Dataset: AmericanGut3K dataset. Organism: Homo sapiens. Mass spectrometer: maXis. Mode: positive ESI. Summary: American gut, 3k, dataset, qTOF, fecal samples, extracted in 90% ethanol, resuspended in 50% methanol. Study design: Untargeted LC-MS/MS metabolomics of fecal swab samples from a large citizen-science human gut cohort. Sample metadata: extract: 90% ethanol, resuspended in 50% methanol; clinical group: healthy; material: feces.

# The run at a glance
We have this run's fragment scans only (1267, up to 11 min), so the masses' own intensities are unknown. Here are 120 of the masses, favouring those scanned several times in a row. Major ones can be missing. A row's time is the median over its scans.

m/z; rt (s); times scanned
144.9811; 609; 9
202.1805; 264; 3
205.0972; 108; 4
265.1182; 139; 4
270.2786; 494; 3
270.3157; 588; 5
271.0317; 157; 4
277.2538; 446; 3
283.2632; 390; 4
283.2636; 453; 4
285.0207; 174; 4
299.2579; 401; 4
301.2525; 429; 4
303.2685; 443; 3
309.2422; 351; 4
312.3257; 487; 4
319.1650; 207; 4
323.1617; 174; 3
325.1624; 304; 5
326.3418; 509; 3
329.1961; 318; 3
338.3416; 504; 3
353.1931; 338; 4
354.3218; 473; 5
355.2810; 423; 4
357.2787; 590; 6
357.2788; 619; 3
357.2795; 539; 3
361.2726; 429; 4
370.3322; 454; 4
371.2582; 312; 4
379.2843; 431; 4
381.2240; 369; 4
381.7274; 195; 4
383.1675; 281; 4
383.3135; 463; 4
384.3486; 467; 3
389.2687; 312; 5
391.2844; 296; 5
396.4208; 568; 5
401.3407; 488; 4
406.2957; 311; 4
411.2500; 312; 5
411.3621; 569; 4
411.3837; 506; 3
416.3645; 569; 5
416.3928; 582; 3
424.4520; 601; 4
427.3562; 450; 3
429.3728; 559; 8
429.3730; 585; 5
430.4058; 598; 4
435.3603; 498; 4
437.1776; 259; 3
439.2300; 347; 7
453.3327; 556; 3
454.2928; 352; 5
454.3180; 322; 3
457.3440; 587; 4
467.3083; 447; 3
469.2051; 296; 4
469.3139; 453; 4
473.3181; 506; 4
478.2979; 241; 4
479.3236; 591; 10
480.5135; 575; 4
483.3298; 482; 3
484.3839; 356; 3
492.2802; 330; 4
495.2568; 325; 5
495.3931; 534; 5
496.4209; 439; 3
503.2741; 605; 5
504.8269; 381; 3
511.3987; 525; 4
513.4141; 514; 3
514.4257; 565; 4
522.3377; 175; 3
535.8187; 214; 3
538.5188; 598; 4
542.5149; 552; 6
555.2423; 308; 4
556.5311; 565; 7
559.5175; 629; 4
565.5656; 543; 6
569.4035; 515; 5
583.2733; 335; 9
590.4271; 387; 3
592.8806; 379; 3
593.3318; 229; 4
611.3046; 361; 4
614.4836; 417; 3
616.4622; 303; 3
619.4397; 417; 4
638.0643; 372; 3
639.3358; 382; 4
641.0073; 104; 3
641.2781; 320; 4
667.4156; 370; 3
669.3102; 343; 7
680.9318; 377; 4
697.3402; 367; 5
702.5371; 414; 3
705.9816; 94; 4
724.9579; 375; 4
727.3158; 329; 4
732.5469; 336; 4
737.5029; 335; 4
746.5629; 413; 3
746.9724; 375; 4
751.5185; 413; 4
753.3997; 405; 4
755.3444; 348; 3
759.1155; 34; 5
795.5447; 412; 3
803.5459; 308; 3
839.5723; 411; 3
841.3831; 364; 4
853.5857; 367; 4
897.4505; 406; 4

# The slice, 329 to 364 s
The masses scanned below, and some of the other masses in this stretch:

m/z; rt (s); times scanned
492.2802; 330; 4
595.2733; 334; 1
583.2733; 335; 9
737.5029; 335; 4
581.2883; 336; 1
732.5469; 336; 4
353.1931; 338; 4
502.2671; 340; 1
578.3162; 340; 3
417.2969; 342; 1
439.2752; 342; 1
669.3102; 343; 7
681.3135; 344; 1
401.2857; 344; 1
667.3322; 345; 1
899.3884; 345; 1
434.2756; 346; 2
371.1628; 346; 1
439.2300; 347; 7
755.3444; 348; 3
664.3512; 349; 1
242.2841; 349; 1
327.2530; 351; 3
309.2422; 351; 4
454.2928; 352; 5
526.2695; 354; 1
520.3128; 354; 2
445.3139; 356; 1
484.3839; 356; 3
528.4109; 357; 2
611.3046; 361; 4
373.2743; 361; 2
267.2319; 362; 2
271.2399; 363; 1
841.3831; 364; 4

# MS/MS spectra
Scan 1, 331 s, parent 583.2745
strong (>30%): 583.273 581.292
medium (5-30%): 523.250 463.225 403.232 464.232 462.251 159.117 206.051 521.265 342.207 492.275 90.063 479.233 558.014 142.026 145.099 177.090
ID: Tentative composition C27H44NaO12+. A better scan would help confirm this.

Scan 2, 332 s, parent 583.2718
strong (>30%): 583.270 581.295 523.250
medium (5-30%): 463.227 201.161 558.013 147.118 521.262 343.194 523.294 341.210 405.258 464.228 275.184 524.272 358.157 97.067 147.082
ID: Tentative composition C27H44NaO12+. A better scan would help confirm this.

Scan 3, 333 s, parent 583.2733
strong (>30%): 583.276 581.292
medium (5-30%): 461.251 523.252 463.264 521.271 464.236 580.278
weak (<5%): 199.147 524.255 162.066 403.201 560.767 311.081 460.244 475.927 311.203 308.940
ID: Tentative composition C27H44NaO12+. A better scan would help confirm this.

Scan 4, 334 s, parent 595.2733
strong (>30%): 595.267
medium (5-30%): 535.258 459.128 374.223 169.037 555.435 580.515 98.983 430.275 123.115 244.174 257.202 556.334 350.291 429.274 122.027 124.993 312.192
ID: Tentative composition C28H44NaO12+. A better scan would help confirm this.

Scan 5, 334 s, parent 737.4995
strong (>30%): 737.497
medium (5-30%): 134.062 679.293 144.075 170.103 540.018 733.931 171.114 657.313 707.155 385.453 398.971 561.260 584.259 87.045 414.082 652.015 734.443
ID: Tentative composition C36H74NaO13+. Another ion of the same compound would help confirm this.

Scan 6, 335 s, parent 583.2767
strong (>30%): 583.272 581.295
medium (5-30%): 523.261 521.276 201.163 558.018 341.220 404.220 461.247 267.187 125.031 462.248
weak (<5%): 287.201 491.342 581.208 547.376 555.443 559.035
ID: Tentative composition C29H43O12+. A better scan would help confirm this.

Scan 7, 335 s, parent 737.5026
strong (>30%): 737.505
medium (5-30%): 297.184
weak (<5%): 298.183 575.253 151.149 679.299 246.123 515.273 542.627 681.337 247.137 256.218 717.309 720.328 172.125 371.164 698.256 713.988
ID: Ion formula C36H74NaO13+; adduct and structure open. Another ion of the same compound would help confirm this.

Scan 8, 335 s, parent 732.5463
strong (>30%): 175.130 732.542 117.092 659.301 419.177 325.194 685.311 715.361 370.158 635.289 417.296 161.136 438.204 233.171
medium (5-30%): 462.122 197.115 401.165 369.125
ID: Tentative composition C36H78NO13+. A better scan would help confirm this. Much of the strong signal is not assigned to this ion.

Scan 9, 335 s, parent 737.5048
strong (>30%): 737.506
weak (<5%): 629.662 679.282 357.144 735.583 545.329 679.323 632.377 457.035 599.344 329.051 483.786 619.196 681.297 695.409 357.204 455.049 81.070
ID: Tentative composition C36H74NaO13+. Another ion of the same compound would help confirm this.

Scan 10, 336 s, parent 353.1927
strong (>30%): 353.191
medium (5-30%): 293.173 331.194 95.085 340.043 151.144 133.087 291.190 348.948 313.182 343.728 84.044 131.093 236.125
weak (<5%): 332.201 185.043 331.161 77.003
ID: Tentative composition C17H30NaO6+.

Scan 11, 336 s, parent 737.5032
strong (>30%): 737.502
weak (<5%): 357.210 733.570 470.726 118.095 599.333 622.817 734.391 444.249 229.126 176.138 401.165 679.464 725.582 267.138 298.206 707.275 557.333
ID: Ion formula C36H74NaO13+; adduct and structure open. Another ion of the same compound would help confirm this.

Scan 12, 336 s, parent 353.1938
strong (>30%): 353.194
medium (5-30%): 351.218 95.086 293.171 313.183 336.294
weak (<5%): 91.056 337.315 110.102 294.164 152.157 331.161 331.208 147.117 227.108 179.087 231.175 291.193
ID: Tentative composition C17H30NaO6+.

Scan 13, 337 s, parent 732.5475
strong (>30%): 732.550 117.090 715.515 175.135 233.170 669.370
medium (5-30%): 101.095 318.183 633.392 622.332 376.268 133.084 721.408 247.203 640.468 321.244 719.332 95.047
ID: Tentative composition C36H78NO13+. A better scan would help confirm this. Much of the strong signal is not assigned to this ion.

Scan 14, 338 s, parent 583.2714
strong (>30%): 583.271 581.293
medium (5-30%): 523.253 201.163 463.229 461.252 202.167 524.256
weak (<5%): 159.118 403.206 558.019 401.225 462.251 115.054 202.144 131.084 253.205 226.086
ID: Tentative composition C27H44NaO12+. Estimated probability 0.57.
Assigned peaks: 115.054 C9H7+; 131.084 C10H11+; 201.163 C15H21+; 403.206 C21H32NaO6+; 583.271 C27H44NaO12+ (precursor)

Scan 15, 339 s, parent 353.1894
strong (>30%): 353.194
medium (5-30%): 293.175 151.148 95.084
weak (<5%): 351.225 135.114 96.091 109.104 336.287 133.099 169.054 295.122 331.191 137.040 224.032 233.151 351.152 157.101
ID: Fragments with one fitting formula: 157.101 C12H13+, 151.148 C11H19+.

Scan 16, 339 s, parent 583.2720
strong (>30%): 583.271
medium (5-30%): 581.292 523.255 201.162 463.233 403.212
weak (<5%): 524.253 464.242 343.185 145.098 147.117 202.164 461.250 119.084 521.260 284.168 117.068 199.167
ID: Ion C27H44NaO12+, likely [M+Na]+ of C27H44O12; structure open. Estimated probability 0.71.
Assigned peaks: 147.117 C11H15+; 201.162 C15H21+; 463.233 C25H35O8+; 464.242 C25H36O8+•; 521.260 C24H41O12+; 523.255 C27H39O10+; 583.271 C27H44NaO12+ (precursor)

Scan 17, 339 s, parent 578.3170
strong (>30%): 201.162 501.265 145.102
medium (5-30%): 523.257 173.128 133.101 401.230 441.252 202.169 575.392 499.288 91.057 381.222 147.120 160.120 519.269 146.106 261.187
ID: Tentative composition C27H48NO12+. A better scan would help confirm this.

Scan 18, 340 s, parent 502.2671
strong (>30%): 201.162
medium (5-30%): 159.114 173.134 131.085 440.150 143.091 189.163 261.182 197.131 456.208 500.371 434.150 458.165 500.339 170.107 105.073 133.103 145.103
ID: Tentative composition C24H40NO10+. A better scan would help confirm this. Much of the strong signal is not assigned to this ion.

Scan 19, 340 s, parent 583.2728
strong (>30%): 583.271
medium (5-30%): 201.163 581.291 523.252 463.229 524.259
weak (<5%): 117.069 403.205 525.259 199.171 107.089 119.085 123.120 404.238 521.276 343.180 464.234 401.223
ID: Ion C27H44NaO12+, likely [M+Na]+ of C27H44O12; structure open. Estimated probability 0.71.
Assigned peaks: 117.069 C9H9+; 119.085 C9H11+; 201.163 C15H21+; 583.271 C27H44NaO12+ (precursor)

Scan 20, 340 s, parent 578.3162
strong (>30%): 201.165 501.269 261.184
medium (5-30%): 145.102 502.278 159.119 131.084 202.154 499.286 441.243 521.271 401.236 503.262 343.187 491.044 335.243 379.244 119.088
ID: Tentative composition C27H48NO12+. Estimated probability 0.67.
Assigned peaks: 145.102 C11H13+; 201.165 C15H21+; 261.184 C17H25O2+; 335.243 C17H35O6+; 401.236 C17H37O10+; 501.269 C25H41O10+; 502.278 C25H42O10+•

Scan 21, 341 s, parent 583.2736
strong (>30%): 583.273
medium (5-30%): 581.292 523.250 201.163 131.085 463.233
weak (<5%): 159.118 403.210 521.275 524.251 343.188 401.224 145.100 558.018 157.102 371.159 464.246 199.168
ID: Tentative composition C27H44NaO12+. A better scan would help confirm this.

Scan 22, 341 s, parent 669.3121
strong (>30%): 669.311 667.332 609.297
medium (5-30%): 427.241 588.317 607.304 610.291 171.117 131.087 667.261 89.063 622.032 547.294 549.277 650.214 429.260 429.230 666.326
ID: Tentative composition C31H50NaO14+. A better scan would help confirm this.

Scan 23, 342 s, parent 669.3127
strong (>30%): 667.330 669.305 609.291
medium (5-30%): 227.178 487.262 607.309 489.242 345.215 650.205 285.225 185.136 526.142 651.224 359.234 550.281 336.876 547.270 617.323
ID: Tentative composition C31H50NaO14+. A better scan would help confirm this.

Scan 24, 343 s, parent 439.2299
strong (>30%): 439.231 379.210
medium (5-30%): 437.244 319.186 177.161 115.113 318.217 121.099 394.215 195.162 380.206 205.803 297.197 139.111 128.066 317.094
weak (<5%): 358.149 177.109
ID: Tentative composition C21H36NaO8+. A better scan would help confirm this.

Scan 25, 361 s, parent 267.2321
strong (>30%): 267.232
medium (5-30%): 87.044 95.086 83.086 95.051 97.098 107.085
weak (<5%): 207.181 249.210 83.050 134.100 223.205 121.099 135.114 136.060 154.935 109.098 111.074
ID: Ion C17H31O2+, likely [M+H]+ of C17H30O2; structure open.

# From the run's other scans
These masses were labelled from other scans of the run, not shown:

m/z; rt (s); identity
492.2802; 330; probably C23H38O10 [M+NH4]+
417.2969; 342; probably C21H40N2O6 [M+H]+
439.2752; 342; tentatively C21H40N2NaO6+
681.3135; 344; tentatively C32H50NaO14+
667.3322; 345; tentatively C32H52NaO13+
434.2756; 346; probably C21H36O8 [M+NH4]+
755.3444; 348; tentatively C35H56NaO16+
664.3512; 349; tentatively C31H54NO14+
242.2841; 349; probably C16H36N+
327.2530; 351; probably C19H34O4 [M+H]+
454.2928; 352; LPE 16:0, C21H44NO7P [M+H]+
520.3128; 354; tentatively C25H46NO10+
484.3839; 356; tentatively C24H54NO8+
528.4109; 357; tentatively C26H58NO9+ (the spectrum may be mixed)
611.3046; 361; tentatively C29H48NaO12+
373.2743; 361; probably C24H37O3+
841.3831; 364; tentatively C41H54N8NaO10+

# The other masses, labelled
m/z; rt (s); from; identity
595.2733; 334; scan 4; tentatively C28H44NaO12+
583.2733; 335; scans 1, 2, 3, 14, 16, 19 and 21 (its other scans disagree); probably C27H44O12 [M+Na]+
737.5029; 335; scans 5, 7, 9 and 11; tentatively C36H74NaO13+
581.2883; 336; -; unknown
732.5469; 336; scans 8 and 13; tentatively C36H78NO13+ (the spectrum may be mixed)
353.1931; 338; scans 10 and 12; tentatively C17H30NaO6+
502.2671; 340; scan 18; tentatively C24H40NO10+ (the spectrum may be mixed)
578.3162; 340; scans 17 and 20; tentatively C27H48NO12+
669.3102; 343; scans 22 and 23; tentatively C31H50NaO14+
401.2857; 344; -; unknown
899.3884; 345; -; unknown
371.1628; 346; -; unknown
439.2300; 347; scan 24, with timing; probably [M+Na]+ of the molecule that gives 434.2756 (C21H36O8)
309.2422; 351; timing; probably [M+H-H2O]+ of the molecule that gives 327.2530 (C19H34O4)
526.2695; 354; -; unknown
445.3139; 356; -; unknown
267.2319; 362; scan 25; probably C17H30O2 [M+H]+
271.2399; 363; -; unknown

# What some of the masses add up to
- At 346 s, 2 masses probably come from one molecule, C21H36O8: 434.2756 [M+NH4]+ and 439.2300 [M+Na]+.
- At 351 s, 2 masses probably come from one molecule, C19H34O4: 327.2530 [M+H]+ and 309.2422 [M+H-H2O]+.